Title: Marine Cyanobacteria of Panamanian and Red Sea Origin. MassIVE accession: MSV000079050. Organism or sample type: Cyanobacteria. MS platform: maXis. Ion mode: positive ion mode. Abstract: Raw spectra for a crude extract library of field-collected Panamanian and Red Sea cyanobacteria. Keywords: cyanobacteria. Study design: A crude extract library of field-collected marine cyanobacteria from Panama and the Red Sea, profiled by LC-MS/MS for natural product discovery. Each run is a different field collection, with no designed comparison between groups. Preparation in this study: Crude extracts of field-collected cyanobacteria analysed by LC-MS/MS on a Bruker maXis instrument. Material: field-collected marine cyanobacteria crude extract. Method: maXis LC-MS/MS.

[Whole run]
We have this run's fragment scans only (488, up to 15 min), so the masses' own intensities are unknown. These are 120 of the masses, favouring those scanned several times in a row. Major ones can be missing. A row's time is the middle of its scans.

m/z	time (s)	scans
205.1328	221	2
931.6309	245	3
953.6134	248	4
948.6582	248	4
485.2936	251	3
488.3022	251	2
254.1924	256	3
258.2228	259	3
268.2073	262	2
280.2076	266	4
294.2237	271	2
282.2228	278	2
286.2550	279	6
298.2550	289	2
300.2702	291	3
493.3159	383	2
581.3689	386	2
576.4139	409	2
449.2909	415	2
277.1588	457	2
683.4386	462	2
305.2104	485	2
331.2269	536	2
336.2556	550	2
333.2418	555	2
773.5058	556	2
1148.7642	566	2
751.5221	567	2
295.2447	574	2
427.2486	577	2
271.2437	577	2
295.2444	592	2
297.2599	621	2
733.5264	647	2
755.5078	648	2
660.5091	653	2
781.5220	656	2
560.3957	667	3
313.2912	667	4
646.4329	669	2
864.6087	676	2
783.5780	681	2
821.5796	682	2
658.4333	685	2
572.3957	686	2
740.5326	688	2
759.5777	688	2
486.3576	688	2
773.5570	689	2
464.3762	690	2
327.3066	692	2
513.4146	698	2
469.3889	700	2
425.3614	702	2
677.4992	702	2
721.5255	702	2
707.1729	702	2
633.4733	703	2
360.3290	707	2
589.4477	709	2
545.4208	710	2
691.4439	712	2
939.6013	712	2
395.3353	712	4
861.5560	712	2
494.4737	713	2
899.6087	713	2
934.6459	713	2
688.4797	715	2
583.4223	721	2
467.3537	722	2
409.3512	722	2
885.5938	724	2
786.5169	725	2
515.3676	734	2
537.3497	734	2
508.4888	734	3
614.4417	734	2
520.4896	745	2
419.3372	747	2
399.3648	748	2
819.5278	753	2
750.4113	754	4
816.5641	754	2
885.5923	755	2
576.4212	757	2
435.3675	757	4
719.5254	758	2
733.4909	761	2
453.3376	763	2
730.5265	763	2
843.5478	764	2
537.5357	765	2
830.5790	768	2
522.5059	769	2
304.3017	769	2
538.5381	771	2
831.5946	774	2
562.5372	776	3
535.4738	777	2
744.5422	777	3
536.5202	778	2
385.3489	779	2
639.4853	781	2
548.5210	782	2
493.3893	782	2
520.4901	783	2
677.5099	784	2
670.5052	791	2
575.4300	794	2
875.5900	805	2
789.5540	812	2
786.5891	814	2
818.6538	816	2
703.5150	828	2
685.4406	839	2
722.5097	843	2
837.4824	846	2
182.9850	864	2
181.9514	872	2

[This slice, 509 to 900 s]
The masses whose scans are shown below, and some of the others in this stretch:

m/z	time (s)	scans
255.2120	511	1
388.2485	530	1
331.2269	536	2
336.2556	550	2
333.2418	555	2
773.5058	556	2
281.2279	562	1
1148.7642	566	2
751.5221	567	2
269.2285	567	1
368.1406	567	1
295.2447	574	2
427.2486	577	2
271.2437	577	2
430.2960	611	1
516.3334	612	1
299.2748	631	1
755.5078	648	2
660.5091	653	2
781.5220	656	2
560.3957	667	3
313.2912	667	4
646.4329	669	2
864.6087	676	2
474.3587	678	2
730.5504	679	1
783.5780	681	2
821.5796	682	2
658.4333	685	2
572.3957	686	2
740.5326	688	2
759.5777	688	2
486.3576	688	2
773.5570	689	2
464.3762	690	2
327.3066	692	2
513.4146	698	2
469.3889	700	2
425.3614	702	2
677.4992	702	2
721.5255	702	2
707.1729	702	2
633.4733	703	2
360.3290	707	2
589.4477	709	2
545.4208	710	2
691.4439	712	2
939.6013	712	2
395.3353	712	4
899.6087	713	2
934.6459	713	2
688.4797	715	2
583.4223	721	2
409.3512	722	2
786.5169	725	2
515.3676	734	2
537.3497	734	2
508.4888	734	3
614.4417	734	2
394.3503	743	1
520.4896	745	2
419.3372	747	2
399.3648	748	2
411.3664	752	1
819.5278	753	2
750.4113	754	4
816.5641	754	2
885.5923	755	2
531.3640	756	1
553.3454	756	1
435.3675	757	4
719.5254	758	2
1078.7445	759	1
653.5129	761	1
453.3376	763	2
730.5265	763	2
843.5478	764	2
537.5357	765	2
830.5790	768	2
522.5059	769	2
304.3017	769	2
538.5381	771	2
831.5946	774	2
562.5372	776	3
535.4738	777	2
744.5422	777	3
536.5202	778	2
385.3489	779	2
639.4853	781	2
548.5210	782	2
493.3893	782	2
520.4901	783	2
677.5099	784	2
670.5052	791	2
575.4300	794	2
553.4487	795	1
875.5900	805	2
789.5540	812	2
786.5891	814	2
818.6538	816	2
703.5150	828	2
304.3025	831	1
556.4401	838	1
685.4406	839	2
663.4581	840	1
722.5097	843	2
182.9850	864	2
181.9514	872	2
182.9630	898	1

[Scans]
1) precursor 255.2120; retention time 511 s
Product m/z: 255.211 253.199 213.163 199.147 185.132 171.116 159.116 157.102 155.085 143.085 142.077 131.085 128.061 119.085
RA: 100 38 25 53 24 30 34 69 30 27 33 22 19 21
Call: Best ion formula, uncertain: C19H27+. (p = 0.59).
Structure candidates for C19H26 [M+H]+, most likely first:
- C=C1CCCC2(C)c3ccc(C(C)C)cc3CCC12 20%
- something else 80%

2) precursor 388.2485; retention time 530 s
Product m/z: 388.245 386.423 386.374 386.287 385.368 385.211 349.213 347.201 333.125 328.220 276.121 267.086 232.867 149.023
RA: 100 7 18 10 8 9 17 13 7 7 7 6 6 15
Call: Best ion formula, uncertain: C21H35NNaO4+. This ion alone may not settle the call.

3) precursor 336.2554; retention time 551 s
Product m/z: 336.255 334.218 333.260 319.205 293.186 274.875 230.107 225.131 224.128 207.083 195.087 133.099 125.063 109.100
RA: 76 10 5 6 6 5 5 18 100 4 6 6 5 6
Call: The ion is C20H34NO3+. (p = 0.91)

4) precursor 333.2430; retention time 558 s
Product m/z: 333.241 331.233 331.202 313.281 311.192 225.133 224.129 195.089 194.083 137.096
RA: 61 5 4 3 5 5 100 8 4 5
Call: Best ion formula, uncertain: C21H33O3+. A better scan would help confirm this. Some main peaks are unassigned, so the spectrum may be mixed.

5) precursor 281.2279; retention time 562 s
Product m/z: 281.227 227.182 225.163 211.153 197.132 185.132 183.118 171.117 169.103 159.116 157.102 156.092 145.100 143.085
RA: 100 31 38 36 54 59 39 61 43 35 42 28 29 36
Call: Best ion formula, uncertain: C21H29+. (p = 0.59)

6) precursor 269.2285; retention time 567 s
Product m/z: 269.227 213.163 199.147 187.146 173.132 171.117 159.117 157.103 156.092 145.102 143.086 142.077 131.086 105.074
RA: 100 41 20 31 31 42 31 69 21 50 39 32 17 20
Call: The ion is C20H29+. (p = 1.00)

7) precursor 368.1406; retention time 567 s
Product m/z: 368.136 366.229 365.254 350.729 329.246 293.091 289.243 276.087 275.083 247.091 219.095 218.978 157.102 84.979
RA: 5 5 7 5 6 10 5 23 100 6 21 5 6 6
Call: Likely formula C23H17N3O2 ([M+H]+, ion C23H18N3O2+). (p = 0.74).
Structure candidates for C23H17N3O2 [M+H]+, most likely first:
- O=C(Nc1ccccc1)c1cc2ccccc2c(N=Nc2ccccc2)c1O 43%
- 6-oxo-N,3,4-triphenyl-1H-pyridazine-5-carboxamide, O=C(Nc1ccccc1)c1c(-c2ccccc2)c(-c2ccccc2)n[nH]c1=O 4%
- something else 53%

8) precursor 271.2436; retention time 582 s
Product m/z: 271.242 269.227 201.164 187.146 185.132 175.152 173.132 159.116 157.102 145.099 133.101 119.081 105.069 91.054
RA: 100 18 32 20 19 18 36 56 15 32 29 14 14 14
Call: Best ion formula, uncertain: C20H31+. (p = 0.57)

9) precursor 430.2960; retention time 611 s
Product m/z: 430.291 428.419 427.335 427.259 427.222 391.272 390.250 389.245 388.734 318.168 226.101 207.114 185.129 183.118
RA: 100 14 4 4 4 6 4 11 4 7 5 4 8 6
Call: Best ion formula, uncertain: C24H41NNaO4+. This ion alone may not settle the call.

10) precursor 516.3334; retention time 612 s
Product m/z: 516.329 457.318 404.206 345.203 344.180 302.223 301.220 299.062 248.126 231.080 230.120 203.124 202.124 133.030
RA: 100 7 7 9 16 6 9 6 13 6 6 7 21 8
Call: Likely formula C28H47NO6 ([M+Na]+, ion C28H47NNaO6+). A better scan would help confirm this. (p = 0.78)

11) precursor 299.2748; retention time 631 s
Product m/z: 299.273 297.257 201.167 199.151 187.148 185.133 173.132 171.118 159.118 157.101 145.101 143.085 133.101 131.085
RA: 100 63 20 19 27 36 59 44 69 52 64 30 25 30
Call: Best ion formula, uncertain: C22H35+. (p = 0.78)

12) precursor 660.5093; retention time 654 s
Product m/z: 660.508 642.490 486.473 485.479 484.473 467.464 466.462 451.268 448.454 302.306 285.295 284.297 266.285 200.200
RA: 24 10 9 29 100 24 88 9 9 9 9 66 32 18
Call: Likely formula C36H69NO9 ([M+H]+, ion C36H70NO9+). (p = 0.90). Class: Sphingolipids.
Structure candidates for C36H69NO9 [M+H]+, most likely first:
- CCCCCCCCCCCCCCCC(O)C(COC1OC(C(=O)O)C(O)C(O)C1O)NC(=O)CCCCCCCCCCC (in silico) 20%
- something else 80%

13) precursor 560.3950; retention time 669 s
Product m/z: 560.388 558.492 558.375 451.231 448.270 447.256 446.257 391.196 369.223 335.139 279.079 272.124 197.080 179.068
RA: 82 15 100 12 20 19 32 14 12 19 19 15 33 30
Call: Best ion formula, uncertain: C31H55NNaO6+. A better scan would help confirm this.

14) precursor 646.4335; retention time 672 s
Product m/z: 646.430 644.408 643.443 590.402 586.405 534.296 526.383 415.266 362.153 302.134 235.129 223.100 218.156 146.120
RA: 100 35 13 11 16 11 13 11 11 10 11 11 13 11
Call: Best ion formula, uncertain: C35H61NNaO8+. A better scan would help confirm this. (p = 0.68)

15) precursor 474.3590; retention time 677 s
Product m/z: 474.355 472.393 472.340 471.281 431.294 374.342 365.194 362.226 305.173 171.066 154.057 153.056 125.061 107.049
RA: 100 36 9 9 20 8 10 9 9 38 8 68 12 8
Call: Best ion formula, uncertain: C29H48NO4+. (p = 0.59)

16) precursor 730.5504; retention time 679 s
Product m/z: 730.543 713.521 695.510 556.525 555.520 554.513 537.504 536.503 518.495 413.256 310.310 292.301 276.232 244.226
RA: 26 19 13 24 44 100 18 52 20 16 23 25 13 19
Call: Tentatively CCCCCCC=CCCCCCCCCCC(O)C(COC1OC(C(=O)O)C(O)C(O)C1O)NC(=O)C(O)CCCCCCCCCCCC or a related isomer (C40H75NO10, [M+H]+). (p = 0.61) Class: Sphingolipids.

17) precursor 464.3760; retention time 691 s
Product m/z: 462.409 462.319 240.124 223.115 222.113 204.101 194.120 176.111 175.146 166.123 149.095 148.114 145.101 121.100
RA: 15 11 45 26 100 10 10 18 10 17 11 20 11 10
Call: The ion is C28H50NO4+. (p = 0.93) Class: Fatty Acyls.

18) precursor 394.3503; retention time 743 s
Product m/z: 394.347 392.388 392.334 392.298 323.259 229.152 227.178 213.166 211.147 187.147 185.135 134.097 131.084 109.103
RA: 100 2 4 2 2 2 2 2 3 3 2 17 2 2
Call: [M+H]+ of C28H43N, probably DODPA, CC(C)(C)CC(C)(C)c1ccc(Nc2ccc(C(C)(C)CC(C)(C)C)cc2)cc1. (p = 0.83).
Structure candidates for C28H43N [M+H]+, most likely first:
- DODPA, CC(C)(C)CC(C)(C)c1ccc(Nc2ccc(C(C)(C)CC(C)(C)C)cc2)cc1 83%
- something else 17%

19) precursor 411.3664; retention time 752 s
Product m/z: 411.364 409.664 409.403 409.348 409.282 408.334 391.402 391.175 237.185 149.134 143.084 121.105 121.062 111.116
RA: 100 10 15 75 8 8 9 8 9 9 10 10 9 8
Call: Best ion formula, uncertain: C29H47O+. This ion alone may not settle the call.

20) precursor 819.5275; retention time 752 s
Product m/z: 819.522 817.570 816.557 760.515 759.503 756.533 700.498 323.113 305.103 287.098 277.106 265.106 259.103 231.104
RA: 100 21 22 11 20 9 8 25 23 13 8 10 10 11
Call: Likely formula C44H76O12 ([M+Na]+, ion C44H76NaO12+). A better scan would help confirm this. (p = 0.70)

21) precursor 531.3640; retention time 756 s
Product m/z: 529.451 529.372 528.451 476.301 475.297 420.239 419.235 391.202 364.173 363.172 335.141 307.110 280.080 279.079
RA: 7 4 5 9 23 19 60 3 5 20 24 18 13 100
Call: Likely formula C32H51O4P ([M+H]+, ion C32H52O4P+). (p = 0.96).
Structure candidates for C32H51O4P [M+H]+, most likely first:
- CCOP(=O)(Oc1c(C(C)(C)C)cc(C)cc1C(C)(C)C)Oc1c(C(C)(C)C)cc(C)cc1C(C)(C)C (in silico) 9%
- bis(2,4-ditert-butyl-6-methylphenyl) ethyl phosphate, CCOP(=O)(Oc1c(C)cc(C(C)(C)C)cc1C(C)(C)C)Oc1c(C)cc(C(C)(C)C)cc1C(C)(C)C 8%
- something else 83%

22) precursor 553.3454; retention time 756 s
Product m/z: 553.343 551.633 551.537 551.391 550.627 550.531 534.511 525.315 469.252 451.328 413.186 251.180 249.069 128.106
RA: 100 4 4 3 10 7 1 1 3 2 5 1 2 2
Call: Comes out with scan 21, and the two masses fit one molecule, C32H51O4P, as [M+H]+ there and [M+Na]+ here. The ion is then C32H51NaO4P+.

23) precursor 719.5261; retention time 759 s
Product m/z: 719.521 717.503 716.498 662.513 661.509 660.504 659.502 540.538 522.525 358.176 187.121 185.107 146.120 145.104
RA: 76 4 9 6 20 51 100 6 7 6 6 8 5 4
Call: Best ion formula, uncertain: C41H76KO7+. This ion alone may not settle the call. (p = 0.73)

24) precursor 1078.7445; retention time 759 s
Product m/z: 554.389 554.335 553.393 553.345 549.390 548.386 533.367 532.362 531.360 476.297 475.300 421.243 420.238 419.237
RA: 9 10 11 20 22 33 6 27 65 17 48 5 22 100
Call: Comes out with scan 21, and the two masses fit one molecule, C32H51O4P, as [M+H]+ there and [2M+NH4]+ here. That would make the ion C64H106NO8P2+.

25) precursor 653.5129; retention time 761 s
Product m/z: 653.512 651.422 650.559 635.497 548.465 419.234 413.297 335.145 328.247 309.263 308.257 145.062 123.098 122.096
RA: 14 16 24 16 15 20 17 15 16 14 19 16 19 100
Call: Likely formula C37H68N2O7 ([M+H]+, ion C37H69N2O7+). (p = 0.75).
Structure candidates for C37H68N2O7 [M+H]+, most likely first:
- CC(C)CCCCCCCC=CCCC(=O)OC(CCCCCCCCCCCC(C)C)CC(=O)NCC(=O)NC(CO)C(=O)O 43%
- CCCCCC=CCCCCCCCC(=O)OC(CCCCCCCC)CCCCCCCC(=O)NCC(=O)NC(CO)C(=O)O 12%
- something else 45%

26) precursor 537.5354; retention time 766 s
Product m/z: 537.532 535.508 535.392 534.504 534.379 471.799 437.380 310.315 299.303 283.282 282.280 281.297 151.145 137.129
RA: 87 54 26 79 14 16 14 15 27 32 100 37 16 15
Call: Best ion formula, uncertain: C34H69N2O2+.

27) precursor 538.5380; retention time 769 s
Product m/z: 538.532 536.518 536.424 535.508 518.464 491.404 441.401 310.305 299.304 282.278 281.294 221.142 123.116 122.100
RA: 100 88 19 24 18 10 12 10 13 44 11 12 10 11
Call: Best ion formula, uncertain: C34H69N2O2+. What was isolated is the M+1 isotope of that ion.

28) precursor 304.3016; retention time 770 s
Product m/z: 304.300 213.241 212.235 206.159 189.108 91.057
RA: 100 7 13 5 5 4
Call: Best ion formula, uncertain: C21H38N+.

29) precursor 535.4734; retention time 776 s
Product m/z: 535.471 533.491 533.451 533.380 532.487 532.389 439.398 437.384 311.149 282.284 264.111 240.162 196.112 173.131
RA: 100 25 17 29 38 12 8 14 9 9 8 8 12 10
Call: The ion is C32H64NaO4+. This ion alone may not settle the call.

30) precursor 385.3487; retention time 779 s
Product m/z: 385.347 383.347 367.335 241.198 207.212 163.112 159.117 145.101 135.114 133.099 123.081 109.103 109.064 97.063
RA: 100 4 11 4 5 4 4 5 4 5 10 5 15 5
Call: The ion is C27H45O+. (p = 0.97)

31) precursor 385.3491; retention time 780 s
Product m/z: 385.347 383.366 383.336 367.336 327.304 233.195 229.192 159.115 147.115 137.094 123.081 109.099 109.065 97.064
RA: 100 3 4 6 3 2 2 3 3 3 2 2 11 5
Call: Best ion formula, uncertain: C27H45O+. (p = 0.86) Class: Steroids and steroid derivatives.

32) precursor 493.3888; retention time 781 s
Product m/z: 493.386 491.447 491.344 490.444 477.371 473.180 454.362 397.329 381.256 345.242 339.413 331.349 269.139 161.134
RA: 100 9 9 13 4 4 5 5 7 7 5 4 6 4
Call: Best ion formula, uncertain: C28H54NaO5+. A better scan would help confirm this.

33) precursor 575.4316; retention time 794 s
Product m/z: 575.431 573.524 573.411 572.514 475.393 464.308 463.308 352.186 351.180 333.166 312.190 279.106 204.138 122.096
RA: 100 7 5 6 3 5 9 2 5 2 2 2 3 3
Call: Best ion formula, uncertain: C33H60NaO6+. A better scan would help confirm this.

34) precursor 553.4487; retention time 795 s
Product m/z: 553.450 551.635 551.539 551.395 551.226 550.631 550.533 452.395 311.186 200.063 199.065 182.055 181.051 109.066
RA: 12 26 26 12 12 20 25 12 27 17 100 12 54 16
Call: The ion is C33H61O6+. A better scan would help confirm this.

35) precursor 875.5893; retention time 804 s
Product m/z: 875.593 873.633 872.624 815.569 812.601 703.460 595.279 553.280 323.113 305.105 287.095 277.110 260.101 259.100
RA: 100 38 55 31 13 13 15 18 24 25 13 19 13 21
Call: Best ion formula, uncertain: C48H84NaO12+. (p = 0.57)

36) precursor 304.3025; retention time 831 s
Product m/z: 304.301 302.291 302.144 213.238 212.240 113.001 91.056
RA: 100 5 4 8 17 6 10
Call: Best ion formula, uncertain: C21H38N+. A better scan would help confirm this.

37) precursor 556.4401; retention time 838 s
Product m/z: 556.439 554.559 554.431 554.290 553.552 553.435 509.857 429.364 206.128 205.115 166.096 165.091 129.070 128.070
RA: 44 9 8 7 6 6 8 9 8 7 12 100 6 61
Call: Best ion formula, uncertain: C35H58NO4+. (p = 0.83) Class: Prenol lipids.

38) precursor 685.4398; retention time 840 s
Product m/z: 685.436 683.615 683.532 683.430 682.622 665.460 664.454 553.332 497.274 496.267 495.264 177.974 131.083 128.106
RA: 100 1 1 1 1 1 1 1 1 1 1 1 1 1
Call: The ion is C42H63NaO4P+. This ion alone may not settle the call.

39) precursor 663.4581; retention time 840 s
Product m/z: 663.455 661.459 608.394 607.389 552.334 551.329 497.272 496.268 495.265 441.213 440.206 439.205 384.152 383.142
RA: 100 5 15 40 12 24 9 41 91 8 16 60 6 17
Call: [M+H]+ of C42H63O4P, probably Tris(2,4-di-tert-butylphenyl)phosphate, CC(C)(C)c1ccc(OP(=O)(Oc2ccc(C(C)(C)C)cc2C(C)(C)C)Oc2ccc(C(C)(C)C)cc2C(C)(C)C)c(C(C)(C)C)c1. (p = 0.74). Class: Organic phosphoric acids and derivatives.
Structure candidates for C42H63O4P [M+H]+, most likely first:
- Tris(2,4-di-tert-butylphenyl)phosphate, CC(C)(C)c1ccc(OP(=O)(Oc2ccc(C(C)(C)C)cc2C(C)(C)C)Oc2ccc(C(C)(C)C)cc2C(C)(C)C)c(C(C)(C)C)c1 74%
- something else 26%

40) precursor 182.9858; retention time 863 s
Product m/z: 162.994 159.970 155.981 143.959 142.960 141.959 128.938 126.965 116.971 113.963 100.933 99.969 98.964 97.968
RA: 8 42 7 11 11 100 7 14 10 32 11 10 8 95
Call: Likely inorganic or metal-containing ion. (p = 0.80)

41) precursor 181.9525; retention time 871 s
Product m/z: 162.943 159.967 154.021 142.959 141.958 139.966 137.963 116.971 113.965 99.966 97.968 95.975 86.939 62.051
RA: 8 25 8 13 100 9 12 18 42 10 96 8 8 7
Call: Likely inorganic or metal-containing ion. (p = 0.80)

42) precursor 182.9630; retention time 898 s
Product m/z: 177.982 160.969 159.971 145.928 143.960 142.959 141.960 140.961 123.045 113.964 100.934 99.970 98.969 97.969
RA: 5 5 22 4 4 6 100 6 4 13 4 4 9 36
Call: Likely inorganic or metal-containing ion. (p = 0.80)

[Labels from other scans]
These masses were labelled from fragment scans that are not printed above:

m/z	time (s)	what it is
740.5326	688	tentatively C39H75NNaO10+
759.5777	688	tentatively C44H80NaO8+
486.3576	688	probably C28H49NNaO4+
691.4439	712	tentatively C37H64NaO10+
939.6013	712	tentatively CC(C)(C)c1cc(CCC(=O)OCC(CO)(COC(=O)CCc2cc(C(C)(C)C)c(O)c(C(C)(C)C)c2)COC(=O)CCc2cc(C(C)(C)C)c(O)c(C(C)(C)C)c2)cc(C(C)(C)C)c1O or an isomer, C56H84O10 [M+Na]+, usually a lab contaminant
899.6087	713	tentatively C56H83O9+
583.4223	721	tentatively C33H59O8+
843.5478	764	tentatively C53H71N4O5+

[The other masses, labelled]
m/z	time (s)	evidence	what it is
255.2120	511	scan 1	tentatively C19H27+
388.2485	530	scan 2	tentatively C21H35NNaO4+
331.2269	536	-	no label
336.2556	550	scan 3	C20H34NO3+
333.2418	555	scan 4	tentatively C21H33O3+ (the spectrum may be mixed)
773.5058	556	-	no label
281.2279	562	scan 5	tentatively C21H29+
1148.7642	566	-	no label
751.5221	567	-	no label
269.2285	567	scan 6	C20H29+
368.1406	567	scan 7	probably C23H17N3O2 [M+H]+
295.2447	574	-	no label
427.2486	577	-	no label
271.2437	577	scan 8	tentatively C20H31+
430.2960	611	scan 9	tentatively C24H41NNaO4+
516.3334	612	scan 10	probably C28H47NO6 [M+Na]+
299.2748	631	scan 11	tentatively C22H35+
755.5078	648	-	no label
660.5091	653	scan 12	probably C36H69NO9 [M+H]+
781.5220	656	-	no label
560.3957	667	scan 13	tentatively C31H55NNaO6+
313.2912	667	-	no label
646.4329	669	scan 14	tentatively C35H61NNaO8+
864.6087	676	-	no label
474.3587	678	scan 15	tentatively C29H48NO4+
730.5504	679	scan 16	tentatively CCCCCCC=CCCCCCCCCCC(O)C(COC1OC(C(=O)O)C(O)C(O)C1O)NC(=O)C(O)CCCCCCCCCCCC or an isomer, C40H75NO10 [M+H]+
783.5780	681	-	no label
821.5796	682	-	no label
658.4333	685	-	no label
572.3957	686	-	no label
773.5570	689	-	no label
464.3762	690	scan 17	C28H50NO4+
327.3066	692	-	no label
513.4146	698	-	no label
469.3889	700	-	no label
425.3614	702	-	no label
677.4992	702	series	likely an ethoxylated polymer, in a series 44.026 Da apart in neutral mass
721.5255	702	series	likely an ethoxylated polymer, in a series 44.026 Da apart in neutral mass
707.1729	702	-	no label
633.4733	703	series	likely an ethoxylated polymer, in a series 44.026 Da apart in neutral mass
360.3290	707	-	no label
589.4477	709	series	likely an ethoxylated polymer, in a series 44.026 Da apart in neutral mass
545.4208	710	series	likely an ethoxylated polymer, in a series 44.026 Da apart in neutral mass
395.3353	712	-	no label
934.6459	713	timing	probably [M+NH4]+ of the molecule that gives 939.6013 (C56H84O10), usually a lab contaminant
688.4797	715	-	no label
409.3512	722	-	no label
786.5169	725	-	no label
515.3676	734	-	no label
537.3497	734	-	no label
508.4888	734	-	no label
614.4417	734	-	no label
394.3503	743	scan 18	likely DODPA, C28H43N [M+H]+, usually a lab contaminant
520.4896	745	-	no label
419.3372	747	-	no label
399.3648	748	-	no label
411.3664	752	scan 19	tentatively C29H47O+
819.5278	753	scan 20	probably C44H76O12 [M+Na]+
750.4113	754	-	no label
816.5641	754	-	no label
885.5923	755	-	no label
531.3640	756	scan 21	probably C32H51O4P [M+H]+
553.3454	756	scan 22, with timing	probably [M+Na]+ of the molecule that gives 531.3640 (C32H51O4P)
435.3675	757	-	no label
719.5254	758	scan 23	tentatively C41H76KO7+
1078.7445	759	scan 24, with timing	probably [2M+NH4]+ of the molecule that gives 531.3640 (C32H51O4P)
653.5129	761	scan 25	probably C37H68N2O7 [M+H]+
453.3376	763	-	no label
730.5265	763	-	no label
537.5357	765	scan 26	tentatively C34H69N2O2+
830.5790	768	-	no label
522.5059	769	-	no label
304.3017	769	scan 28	tentatively C21H38N+
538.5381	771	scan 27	perhaps an isotope peak of C34H69N2O2+
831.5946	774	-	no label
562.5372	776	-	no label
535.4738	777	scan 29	probably C32H64NaO4+
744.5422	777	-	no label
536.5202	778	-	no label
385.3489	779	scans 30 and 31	C27H45O+
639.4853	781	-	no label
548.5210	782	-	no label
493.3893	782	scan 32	tentatively C28H54NaO5+
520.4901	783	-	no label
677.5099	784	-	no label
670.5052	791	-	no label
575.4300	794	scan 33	tentatively C33H60NaO6+
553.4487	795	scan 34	probably C33H61O6+
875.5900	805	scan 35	tentatively C48H84NaO12+
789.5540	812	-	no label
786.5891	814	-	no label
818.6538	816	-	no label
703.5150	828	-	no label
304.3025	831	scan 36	tentatively C21H38N+
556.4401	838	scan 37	tentatively C35H58NO4+
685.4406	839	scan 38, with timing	probably [M+Na]+ of the molecule that gives 663.4581 (likely Tris(2,4-di-tert-butylphenyl)phosphate), usually a lab contaminant
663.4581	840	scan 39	likely Tris(2,4-di-tert-butylphenyl)phosphate, C42H63O4P [M+H]+, usually a lab contaminant
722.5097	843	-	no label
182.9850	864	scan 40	probably an inorganic or metal-containing ion
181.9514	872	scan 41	probably an inorganic or metal-containing ion
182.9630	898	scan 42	probably an inorganic or metal-containing ion

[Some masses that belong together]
- At 712 s, 2 masses probably come from one molecule, tentatively CC(C)(C)c1cc(CCC(=O)OCC(CO)(COC(=O)CCc2cc(C(C)(C)C)c(O)c(C(C)(C)C)c2)COC(=O)CCc2cc(C(C)(C)C)c(O)c(C(C)(C)C)c2)cc(C(C)(C)C)c1O or an isomer (C56H84O10), usually a lab contaminant: 939.6013 [M+Na]+ and 934.6459 [M+NH4]+.
- At 756 s, 3 masses probably come from one molecule, C32H51O4P: 531.3640 [M+H]+, 553.3454 [M+Na]+ and 1078.7445 [2M+NH4]+.
- At 840 s, 2 masses probably come from one molecule, likely Tris(2,4-di-tert-butylphenyl)phosphate (C42H63O4P), usually a lab contaminant: 663.4581 [M+H]+ and 685.4406 [M+Na]+.